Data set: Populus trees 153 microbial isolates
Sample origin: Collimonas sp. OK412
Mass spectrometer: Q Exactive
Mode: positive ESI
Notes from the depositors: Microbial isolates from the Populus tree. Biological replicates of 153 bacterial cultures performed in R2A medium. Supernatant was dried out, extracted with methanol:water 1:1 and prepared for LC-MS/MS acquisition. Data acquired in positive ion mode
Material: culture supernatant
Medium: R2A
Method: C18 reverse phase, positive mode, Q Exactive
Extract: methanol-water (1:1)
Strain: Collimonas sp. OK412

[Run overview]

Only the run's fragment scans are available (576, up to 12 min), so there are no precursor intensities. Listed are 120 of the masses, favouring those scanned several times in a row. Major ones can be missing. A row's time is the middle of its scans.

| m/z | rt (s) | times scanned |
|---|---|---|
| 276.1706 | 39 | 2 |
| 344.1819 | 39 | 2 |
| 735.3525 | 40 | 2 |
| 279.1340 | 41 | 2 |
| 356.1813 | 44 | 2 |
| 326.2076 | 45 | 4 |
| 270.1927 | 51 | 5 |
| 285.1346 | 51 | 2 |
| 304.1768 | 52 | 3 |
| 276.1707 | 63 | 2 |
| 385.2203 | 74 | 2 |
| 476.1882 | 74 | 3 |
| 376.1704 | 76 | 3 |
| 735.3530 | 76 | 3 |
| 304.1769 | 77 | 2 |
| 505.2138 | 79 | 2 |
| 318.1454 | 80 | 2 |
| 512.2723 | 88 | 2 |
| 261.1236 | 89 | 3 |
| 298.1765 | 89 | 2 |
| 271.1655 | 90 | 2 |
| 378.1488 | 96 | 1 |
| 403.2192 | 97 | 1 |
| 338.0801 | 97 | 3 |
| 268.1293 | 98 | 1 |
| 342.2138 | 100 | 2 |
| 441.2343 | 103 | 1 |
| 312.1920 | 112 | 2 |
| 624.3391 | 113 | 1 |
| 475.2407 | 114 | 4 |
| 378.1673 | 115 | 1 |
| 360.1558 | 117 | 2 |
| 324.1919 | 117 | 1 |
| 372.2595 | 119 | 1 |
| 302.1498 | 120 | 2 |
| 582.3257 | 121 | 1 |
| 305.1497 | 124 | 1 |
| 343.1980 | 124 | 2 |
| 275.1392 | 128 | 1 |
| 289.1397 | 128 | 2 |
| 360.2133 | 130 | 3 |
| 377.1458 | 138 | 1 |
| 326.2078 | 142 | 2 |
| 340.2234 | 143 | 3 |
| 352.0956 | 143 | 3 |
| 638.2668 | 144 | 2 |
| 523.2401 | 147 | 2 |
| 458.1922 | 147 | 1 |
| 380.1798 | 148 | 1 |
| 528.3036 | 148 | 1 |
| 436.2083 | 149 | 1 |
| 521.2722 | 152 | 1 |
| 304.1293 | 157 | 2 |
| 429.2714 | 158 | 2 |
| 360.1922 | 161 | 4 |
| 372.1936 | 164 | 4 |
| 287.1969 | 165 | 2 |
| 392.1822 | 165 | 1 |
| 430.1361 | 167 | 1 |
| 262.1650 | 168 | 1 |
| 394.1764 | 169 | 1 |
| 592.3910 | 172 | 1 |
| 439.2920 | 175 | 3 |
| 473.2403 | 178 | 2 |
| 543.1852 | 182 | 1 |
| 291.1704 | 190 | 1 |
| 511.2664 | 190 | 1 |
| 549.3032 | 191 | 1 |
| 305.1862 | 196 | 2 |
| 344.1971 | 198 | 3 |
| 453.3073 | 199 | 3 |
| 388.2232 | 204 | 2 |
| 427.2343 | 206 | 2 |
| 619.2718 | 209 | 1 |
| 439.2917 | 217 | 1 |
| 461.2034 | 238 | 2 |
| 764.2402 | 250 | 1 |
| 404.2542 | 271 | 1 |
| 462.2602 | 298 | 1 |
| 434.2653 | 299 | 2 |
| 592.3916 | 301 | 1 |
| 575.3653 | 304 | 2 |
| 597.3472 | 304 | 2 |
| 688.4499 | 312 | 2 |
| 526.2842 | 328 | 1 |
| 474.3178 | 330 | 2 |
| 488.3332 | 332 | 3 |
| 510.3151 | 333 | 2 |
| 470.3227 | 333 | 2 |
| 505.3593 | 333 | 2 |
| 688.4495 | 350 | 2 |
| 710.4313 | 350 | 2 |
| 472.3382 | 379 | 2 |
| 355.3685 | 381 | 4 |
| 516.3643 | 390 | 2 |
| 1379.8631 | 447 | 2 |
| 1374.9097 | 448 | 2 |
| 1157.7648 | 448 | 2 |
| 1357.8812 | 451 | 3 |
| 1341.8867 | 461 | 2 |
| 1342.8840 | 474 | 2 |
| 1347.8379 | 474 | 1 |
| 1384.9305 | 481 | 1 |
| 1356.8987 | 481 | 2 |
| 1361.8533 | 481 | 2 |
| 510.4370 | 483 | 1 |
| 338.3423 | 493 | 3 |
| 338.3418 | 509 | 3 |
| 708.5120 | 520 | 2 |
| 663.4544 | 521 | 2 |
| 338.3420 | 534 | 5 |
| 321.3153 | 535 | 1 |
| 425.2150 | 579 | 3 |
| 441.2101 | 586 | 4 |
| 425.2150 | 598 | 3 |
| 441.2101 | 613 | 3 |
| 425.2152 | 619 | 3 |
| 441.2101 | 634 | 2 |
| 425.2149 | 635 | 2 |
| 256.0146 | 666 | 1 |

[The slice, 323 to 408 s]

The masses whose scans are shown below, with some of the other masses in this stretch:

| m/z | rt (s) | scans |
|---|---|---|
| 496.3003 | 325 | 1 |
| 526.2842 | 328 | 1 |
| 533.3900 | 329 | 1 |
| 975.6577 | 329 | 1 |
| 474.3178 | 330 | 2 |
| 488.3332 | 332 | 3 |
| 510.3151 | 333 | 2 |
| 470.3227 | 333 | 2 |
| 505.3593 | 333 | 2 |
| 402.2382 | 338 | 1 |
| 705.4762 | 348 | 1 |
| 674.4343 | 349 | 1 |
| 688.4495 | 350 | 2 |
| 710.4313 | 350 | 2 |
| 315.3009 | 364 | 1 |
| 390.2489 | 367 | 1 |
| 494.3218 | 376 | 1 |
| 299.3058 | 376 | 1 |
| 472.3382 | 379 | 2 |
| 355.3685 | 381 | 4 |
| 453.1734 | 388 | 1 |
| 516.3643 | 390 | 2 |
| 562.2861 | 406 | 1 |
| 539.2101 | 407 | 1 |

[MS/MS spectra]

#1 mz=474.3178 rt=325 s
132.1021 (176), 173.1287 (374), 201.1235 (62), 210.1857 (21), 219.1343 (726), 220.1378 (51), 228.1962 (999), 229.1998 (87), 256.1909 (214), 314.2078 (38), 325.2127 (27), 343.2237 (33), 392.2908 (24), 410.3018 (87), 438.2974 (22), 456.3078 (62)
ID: Likely formula C23H43N3O7 ([M+H]+, ion C23H44N3O7+).
Assigned peaks:
- 456.3078 C23H42N3O6+ (loss of H2O)
- 410.3018 C22H40N3O4+ (loss of CH2O2 + H2O)
- 256.1909 C14H26NO3+
- 228.1962 C13H26NO2+
- 219.1343 C9H19N2O4+
- 201.1235 C9H17N2O3+
- 173.1287 C8H17N2O2+
- 132.1021 C6H14NO2+

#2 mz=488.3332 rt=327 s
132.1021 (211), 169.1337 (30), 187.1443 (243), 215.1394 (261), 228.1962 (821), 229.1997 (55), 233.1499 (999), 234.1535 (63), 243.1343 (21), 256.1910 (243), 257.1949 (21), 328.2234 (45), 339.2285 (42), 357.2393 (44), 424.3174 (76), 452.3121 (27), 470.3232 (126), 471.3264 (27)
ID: Likely formula C24H45N3O7 ([M+H]+, ion C24H46N3O7+).
Assigned peaks:
- 470.3232 C24H44N3O6+ (loss of H2O)
- 424.3174 C23H42N3O4+ (loss of CH2O2 + H2O)
- 357.2393 C18H33N2O5+
- 339.2285 C18H31N2O4+
- 328.2234 C16H30N3O4+
- 256.1910 C14H26NO3+
- 233.1499 C10H21N2O4+
- 228.1962 C13H26NO2+
- 215.1394 C10H19N2O3+
- 187.1443 C9H19N2O2+
- 132.1021 C6H14NO2+

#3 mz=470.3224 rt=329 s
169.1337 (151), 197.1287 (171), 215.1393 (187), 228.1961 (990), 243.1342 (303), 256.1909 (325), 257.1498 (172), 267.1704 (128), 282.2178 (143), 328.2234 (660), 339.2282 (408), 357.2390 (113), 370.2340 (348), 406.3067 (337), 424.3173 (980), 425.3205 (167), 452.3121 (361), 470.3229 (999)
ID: Comes out with scan 2, and the two masses fit one molecule, C24H45N3O7, as [M+H]+ there and [M+H-H2O]+ here. The ion is then C24H44N3O6+.
Assigned peaks:
- 470.3229 precursor
- 452.3121 C24H42N3O5+ (loss of H2O)
- 424.3173 C23H42N3O4+ (loss of CH2O2)
- 406.3067 C23H40N3O3+ (loss of CH2O2 + H2O)
- 370.2340 C18H32N3O5+
- 357.2390 C18H33N2O5+
- 339.2282 C18H31N2O4+
- 328.2234 C16H30N3O4+
- 282.2178 C15H28N3O2+
- 267.1704 C14H23N2O3+
- 257.1498 C12H21N2O4+
- 256.1909 C14H26NO3+
- 243.1342 C11H19N2O4+
- 228.1961 C13H26NO2+
- 215.1393 C10H19N2O3+
- 197.1287 C10H17N2O2+
- 169.1337 C9H17N2O+

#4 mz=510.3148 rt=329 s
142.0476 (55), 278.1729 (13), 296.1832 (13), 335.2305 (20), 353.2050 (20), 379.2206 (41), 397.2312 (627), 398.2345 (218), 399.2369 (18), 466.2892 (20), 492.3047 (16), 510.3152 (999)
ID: Elutes with scan 2, and together they fit one molecule, C24H45N3O7, as [M+H]+ there and [M+Na]+ here. The ion is then C24H45N3NaO7+.
Assigned peaks:
- 510.3152 precursor
- 397.2312 C18H34N2NaO6+
- 379.2206 C18H32N2NaO5+
- 142.0476 C4H9NNaO3+

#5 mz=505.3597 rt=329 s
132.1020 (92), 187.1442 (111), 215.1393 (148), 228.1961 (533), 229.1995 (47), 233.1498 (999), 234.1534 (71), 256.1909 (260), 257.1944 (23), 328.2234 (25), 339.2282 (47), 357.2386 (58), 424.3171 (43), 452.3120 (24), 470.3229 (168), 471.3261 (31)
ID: Appears at about the same time as scan 2, and the two masses fit one molecule, C24H45N3O7, as [M+H]+ there and [M+NH4]+ here. The ion is then C24H49N4O7+.
Assigned peaks:
- 470.3229 C24H44N3O6+ (loss of H2O + NH3)
- 424.3171 C23H42N3O4+
- 357.2386 C18H33N2O5+
- 256.1909 C14H26NO3+
- 233.1498 C10H21N2O4+
- 228.1961 C13H26NO2+
- 215.1393 C10H19N2O3+
- 187.1442 C9H19N2O2+
- 132.1020 C6H14NO2+

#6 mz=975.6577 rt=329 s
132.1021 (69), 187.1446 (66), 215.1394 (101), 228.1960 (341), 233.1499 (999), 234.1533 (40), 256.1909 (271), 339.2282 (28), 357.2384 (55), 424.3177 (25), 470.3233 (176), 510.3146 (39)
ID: Appears at about the same time as scan 2, and the two masses fit one molecule, C24H45N3O7, as [M+H]+ there and [2M+H]+ here. That would make the ion C48H91N6O14+.
Assigned peaks:
- 470.3233 C24H44N3O6+
- 357.2384 C18H33N2O5+
- 256.1909 C14H26NO3+
- 233.1499 C10H21N2O4+
- 228.1960 C13H26NO2+
- 215.1394 C10H19N2O3+
- 187.1446 C9H19N2O2+
- 132.1021 C6H14NO2+

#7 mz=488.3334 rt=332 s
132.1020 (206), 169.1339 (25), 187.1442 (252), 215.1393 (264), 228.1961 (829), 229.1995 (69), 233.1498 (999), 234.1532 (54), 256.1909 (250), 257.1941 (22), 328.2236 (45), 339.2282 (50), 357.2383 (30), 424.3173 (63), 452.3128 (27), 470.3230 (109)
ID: Likely formula C24H45N3O7 ([M+H]+, ion C24H46N3O7+).
Assigned peaks:
- 470.3230 C24H44N3O6+ (loss of H2O)
- 424.3173 C23H42N3O4+ (loss of CH2O2 + H2O)
- 339.2282 C18H31N2O4+
- 328.2236 C16H30N3O4+
- 256.1909 C14H26NO3+
- 233.1498 C10H21N2O4+
- 228.1961 C13H26NO2+
- 215.1393 C10H19N2O3+
- 187.1442 C9H19N2O2+
- 132.1020 C6H14NO2+

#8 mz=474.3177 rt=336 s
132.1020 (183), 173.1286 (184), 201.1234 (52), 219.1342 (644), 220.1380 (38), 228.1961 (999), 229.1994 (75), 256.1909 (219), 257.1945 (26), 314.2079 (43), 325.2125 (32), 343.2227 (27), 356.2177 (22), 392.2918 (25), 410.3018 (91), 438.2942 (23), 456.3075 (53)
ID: Likely formula C23H43N3O7 ([M+H]+, ion C23H44N3O7+).
Assigned peaks:
- 456.3075 C23H42N3O6+ (loss of H2O)
- 410.3018 C22H40N3O4+ (loss of CH2O2 + H2O)
- 314.2079 C15H28N3O4+
- 256.1909 C14H26NO3+
- 228.1961 C13H26NO2+
- 219.1342 C9H19N2O4+
- 201.1234 C9H17N2O3+
- 173.1286 C8H17N2O2+
- 132.1020 C6H14NO2+

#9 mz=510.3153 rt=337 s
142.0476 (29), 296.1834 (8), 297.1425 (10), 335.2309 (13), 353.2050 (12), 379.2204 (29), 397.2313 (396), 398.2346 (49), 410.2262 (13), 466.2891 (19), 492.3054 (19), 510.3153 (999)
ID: Elutes with scan 2, and the two masses fit one molecule, C24H45N3O7, as [M+H]+ there and [M+Na]+ here. So this ion is probably C24H45N3NaO7+.
Assigned peaks:
- 510.3153 precursor
- 492.3054 C24H43N3NaO6+ (loss of H2O)
- 466.2891 C22H41N3NaO6+ (loss of C2H4O)
- 397.2313 C18H34N2NaO6+
- 379.2204 C18H32N2NaO5+
- 142.0476 C4H9NNaO3+

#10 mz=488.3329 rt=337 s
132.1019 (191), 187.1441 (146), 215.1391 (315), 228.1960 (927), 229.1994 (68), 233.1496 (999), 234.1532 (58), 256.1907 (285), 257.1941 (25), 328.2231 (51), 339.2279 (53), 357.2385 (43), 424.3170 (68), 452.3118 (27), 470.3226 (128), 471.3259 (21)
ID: Likely formula C24H45N3O7 ([M+H]+, ion C24H46N3O7+).
Assigned peaks:
- 470.3226 C24H44N3O6+ (loss of H2O)
- 424.3170 C23H42N3O4+ (loss of CH2O2 + H2O)
- 357.2385 C18H33N2O5+
- 339.2279 C18H31N2O4+
- 328.2231 C16H30N3O4+
- 256.1907 C14H26NO3+
- 233.1496 C10H21N2O4+
- 228.1960 C13H26NO2+
- 215.1391 C10H19N2O3+
- 187.1441 C9H19N2O2+
- 132.1019 C6H14NO2+

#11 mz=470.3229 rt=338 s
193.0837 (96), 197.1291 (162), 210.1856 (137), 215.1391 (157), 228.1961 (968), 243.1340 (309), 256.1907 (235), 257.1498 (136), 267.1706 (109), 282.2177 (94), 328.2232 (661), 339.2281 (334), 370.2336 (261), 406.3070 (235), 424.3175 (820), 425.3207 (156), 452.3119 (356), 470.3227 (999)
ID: Appears at about the same time as scan 2, and together they fit one molecule, C24H45N3O7, as [M+H]+ there and [M+H-H2O]+ here. That would make the ion C24H44N3O6+.
Assigned peaks:
- 470.3227 precursor
- 452.3119 C24H42N3O5+ (loss of H2O)
- 424.3175 C23H42N3O4+ (loss of CH2O2)
- 406.3070 C23H40N3O3+ (loss of CH2O2 + H2O)
- 370.2336 C18H32N3O5+
- 339.2281 C18H31N2O4+
- 328.2232 C16H30N3O4+
- 282.2177 C15H28N3O2+
- 267.1706 C14H23N2O3+
- 257.1498 C12H21N2O4+
- 256.1907 C14H26NO3+
- 243.1340 C11H19N2O4+
- 228.1961 C13H26NO2+
- 215.1391 C10H19N2O3+
- 210.1856 C13H24NO+
- 197.1291 C10H17N2O2+

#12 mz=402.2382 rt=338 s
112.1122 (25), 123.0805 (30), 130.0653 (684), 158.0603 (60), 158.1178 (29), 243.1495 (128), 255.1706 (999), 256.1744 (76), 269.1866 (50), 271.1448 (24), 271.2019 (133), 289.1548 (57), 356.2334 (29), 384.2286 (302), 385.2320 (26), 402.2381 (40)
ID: Likely formula C22H31N3O4 ([M+H]+, ion C22H32N3O4+).
Assigned peaks:
- 402.2381 precursor
- 384.2286 C22H30N3O3+ (loss of H2O)
- 289.1548 C16H21N2O3+
- 271.2019 C14H27N2O3+
- 269.1866 C14H25N2O3+
- 255.1706 C13H23N2O3+
- 243.1495 C15H19N2O+
- 158.0603 C10H8NO+
- 130.0653 C9H8N+

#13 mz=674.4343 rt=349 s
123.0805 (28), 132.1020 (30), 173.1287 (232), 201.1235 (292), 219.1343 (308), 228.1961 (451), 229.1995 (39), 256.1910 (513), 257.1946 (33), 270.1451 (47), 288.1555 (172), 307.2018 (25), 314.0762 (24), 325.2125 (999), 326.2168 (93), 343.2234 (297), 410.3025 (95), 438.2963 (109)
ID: Tentative formulas, best first: C35H61N3NaO8+ 0.73; C32H60N5O10+ 0.25. The first would be C35H61N3O8 as [M+Na]+. Assuming C35H61N3NaO8+: assigned product ions: 438.2963 C23H40N3O5+, 343.2234 C17H31N2O5+, 325.2125 C17H29N2O4+, 288.1555 C12H22N3O5+, 270.1451 C12H20N3O4+, 256.1910 C14H26NO3+, 228.1961 C13H26NO2+, 219.1343 C9H19N2O4+, 201.1235 C9H17N2O3+, 173.1287 C8H17N2O2+. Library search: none.

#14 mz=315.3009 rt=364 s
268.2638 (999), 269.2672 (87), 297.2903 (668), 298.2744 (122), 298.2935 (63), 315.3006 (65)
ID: Likely formula C18H38N2O2 ([M+H]+, ion C18H39N2O2+).
Assigned peaks:
- 315.3006 precursor
- 298.2744 C18H36NO2+ (loss of NH3)
- 297.2903 C18H37N2O+ (loss of H2O)
- 268.2638 C17H34NO+ (loss of CH5NO)

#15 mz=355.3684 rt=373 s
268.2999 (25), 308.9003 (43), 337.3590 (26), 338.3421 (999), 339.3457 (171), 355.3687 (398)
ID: Likely formula C22H46N2O ([M+H]+, ion C22H47N2O+).
Assigned peaks:
- 355.3687 precursor
- 338.3421 C22H44NO+ (loss of NH3)
Candidates for C22H46N2O [M+H]+, with the chance of each:
- 0.10 4-amino-N-octadecylbutanamide, CCCCCCCCCCCCCCCCCCNC(=O)CCCN
- 0.08 N-(2-aminoethyl)icosanamide, CCCCCCCCCCCCCCCCCCCC(=O)NCCN
- 0.03 CCCCCCCCCCCCCCCCC(=O)NCCCCCN (in silico)
- 0.79 none of these

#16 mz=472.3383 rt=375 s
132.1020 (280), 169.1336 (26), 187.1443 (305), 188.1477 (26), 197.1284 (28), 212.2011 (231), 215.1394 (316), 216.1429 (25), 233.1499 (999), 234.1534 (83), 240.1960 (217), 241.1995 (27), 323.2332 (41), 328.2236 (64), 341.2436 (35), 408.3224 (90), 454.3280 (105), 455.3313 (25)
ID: Likely formula C24H45N3O6 ([M+H]+, ion C24H46N3O6+).
Assigned peaks:
- 454.3280 C24H44N3O5+ (loss of H2O)
- 408.3224 C23H42N3O3+ (loss of CH2O2 + H2O)
- 328.2236 C16H30N3O4+
- 323.2332 C18H31N2O3+
- 240.1960 C14H26NO2+
- 233.1499 C10H21N2O4+
- 215.1394 C10H19N2O3+
- 212.2011 C13H26NO+
- 187.1443 C9H19N2O2+
- 132.1020 C6H14NO2+

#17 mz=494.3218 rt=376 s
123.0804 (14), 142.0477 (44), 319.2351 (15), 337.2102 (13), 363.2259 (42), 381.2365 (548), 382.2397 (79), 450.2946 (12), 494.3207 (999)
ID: Elutes with scan 16, and the two masses fit one molecule, C24H45N3O6, as [M+H]+ there and [M+Na]+ here. The ion is then C24H45N3NaO6+.
Assigned peaks:
- 494.3207 precursor
- 381.2365 C18H34N2NaO5+
- 363.2259 C18H32N2NaO4+
- 142.0477 C4H9NNaO3+

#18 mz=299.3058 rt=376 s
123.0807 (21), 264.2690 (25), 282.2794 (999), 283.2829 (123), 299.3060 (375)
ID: Likely formula C18H38N2O ([M+H]+, ion C18H39N2O+).
Assigned peaks:
- 299.3060 precursor
- 282.2794 C18H36NO+ (loss of NH3)
Candidates for C18H38N2O [M+H]+, with the chance of each:
- 0.25 N-(2-aminoethyl)hexadecanamide, CCCCCCCCCCCCCCCC(=O)NCCN
- 0.06 CCCCCCCCCCCCCCC(=O)NCCCN (in silico)
- 0.69 none of these

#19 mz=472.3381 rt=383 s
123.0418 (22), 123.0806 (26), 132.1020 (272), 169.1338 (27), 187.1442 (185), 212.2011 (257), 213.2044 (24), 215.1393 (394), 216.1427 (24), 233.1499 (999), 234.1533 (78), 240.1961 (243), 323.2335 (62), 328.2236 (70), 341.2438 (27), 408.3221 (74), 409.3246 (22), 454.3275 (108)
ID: Likely formula C24H45N3O6 ([M+H]+, ion C24H46N3O6+).
Assigned peaks:
- 454.3275 C24H44N3O5+ (loss of H2O)
- 408.3221 C23H42N3O3+ (loss of CH2O2 + H2O)
- 328.2236 C16H30N3O4+
- 323.2335 C18H31N2O3+
- 240.1961 C14H26NO2+
- 233.1499 C10H21N2O4+
- 215.1393 C10H19N2O3+
- 212.2011 C13H26NO+
- 187.1442 C9H19N2O2+
- 132.1020 C6H14NO2+

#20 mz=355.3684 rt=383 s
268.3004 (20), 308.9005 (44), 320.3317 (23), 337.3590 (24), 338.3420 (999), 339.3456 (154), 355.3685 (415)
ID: Likely formula C22H46N2O ([M+H]+, ion C22H47N2O+).
Assigned peaks:
- 355.3685 precursor
- 338.3420 C22H44NO+ (loss of NH3)
Candidates for C22H46N2O [M+H]+, with the chance of each:
- 0.09 4-amino-N-octadecylbutanamide, CCCCCCCCCCCCCCCCCCNC(=O)CCCN
- 0.07 N-(2-aminoethyl)icosanamide, CCCCCCCCCCCCCCCCCCCC(=O)NCCN
- 0.03 CCCCCCCCCCCCCCCCC(=O)NCCCCCN (in silico)
- 0.03 CCCCCCCCCCCCCCCCCCC(=O)NCCCN (in silico)
- 0.78 none of these

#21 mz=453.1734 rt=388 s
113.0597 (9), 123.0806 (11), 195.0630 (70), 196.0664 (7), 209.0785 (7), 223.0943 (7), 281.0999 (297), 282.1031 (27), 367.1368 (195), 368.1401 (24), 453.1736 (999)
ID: [M+Na]+ of C20H30O10; a weak lead is CC1CC(=O)OC(C)CC(=O)OC(C)CC(=O)OC(C)CC(=O)OC(C)CC(=O)O1 or something close to it. Likely class: Carboxylic acids and derivatives.
Assigned peaks:
- 453.1736 precursor
- 367.1368 C16H24NaO8+ (loss of C4H6O2)
- 281.0999 C12H18NaO6+
- 195.0630 C8H12NaO4+
Candidates for C20H30O10 [M+Na]+, with the chance of each:
- 0.32 CC1CC(=O)OC(C)CC(=O)OC(C)CC(=O)OC(C)CC(=O)OC(C)CC(=O)O1
- 0.04 CCC1OC(=O)C(CC)OC(=O)C(CC)OC(=O)C(CC)OC(=O)C(CC)OC1=O
- 0.64 none of these

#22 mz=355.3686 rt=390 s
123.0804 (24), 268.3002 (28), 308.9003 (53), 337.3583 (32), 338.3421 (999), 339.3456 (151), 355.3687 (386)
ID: Likely formula C22H46N2O ([M+H]+, ion C22H47N2O+).
Assigned peaks:
- 355.3687 precursor
- 338.3421 C22H44NO+ (loss of NH3)
Candidates for C22H46N2O [M+H]+, with the chance of each:
- 0.07 4-amino-N-octadecylbutanamide, CCCCCCCCCCCCCCCCCCNC(=O)CCCN
- 0.05 N-(2-aminoethyl)icosanamide, CCCCCCCCCCCCCCCCCCCC(=O)NCCN
- 0.04 CCCCCCCCCCCCCCCCC(=O)NCCCCCN (in silico)
- 0.03 CCCCCCCCCCCCCCCCCCC(=O)NCCCN (in silico)
- 0.81 none of these

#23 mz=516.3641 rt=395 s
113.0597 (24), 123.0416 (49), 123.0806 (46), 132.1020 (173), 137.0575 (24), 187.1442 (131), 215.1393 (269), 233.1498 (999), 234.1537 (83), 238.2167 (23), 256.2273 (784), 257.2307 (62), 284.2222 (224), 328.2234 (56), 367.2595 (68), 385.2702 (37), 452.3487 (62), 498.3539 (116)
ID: Likely formula C26H49N3O7 ([M+H]+, ion C26H50N3O7+).
Assigned peaks:
- 498.3539 C26H48N3O6+ (loss of H2O)
- 452.3487 C25H46N3O4+ (loss of CH2O2 + H2O)
- 367.2595 C20H35N2O4+
- 328.2234 C16H30N3O4+
- 284.2222 C16H30NO3+
- 256.2273 C15H30NO2+
- 233.1498 C10H21N2O4+
- 215.1393 C10H19N2O3+
- 187.1442 C9H19N2O2+
- 132.1020 C6H14NO2+
- 123.0806 C8H11O+

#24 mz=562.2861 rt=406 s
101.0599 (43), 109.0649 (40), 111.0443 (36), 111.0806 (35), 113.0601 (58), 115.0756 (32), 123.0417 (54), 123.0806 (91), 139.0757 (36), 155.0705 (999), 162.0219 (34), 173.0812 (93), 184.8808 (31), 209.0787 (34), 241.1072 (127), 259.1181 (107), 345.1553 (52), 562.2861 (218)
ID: Ion formula probably C26H44NO12+.
Assigned peaks:
- 562.2861 precursor
- 345.1553 C16H25O8+
- 259.1181 C12H19O6+
- 241.1072 C12H17O5+
- 173.0812 C8H13O4+
- 155.0705 C8H11O3+
- 123.0806 C8H11O+
- 113.0601 C6H9O2+
- 109.0649 C7H9O+
- 101.0599 C5H9O2+

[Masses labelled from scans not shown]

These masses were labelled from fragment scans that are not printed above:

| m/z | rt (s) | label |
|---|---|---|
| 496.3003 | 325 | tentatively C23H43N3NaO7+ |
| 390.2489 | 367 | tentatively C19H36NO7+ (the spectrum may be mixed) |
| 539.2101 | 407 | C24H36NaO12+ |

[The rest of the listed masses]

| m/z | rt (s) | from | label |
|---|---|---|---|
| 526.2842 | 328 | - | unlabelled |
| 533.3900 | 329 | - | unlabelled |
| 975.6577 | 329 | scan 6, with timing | probably [2M+H]+ of the molecule that gives 488.3332 (C24H45N3O7) |
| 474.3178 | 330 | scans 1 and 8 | probably C23H43N3O7 [M+H]+ |
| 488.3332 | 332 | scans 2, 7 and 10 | probably C24H45N3O7 [M+H]+ |
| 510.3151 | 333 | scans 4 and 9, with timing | probably [M+Na]+ of the molecule that gives 488.3332 (C24H45N3O7) |
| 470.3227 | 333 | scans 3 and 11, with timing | probably [M+H-H2O]+ of the molecule that gives 488.3332 (C24H45N3O7) |
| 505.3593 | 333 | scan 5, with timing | probably [M+NH4]+ of the molecule that gives 488.3332 (C24H45N3O7) |
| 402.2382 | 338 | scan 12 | probably C22H31N3O4 [M+H]+ |
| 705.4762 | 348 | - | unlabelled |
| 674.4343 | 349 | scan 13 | unlabelled |
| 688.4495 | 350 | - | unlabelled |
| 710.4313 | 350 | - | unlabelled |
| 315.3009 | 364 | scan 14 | probably C18H38N2O2 [M+H]+ |
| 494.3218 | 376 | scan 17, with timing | probably [M+Na]+ of the molecule that gives 472.3382 (C24H45N3O6) |
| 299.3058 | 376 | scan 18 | probably C18H38N2O [M+H]+ |
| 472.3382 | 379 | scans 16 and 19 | probably C24H45N3O6 [M+H]+ |
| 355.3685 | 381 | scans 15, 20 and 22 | probably C22H46N2O [M+H]+ |
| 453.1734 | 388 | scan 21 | tentatively CC1CC(=O)OC(C)CC(=O)OC(C)CC(=O)OC(C)CC(=O)OC(C)CC(=O)O1 or an isomer, C20H30O10 [M+Na]+, usually a lab contaminant |
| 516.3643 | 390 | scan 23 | probably C26H49N3O7 [M+H]+ |
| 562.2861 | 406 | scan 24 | tentatively C26H44NO12+ |

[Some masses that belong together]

- At 332 s, 5 masses probably come from one molecule, C24H45N3O7: 488.3332 [M+H]+, 510.3151 [M+Na]+, 505.3593 [M+NH4]+, 470.3227 [M+H-H2O]+ and 975.6577 [2M+H]+.
- At 379 s, 2 masses probably come from one molecule, C24H45N3O6: 472.3382 [M+H]+ and 494.3218 [M+Na]+.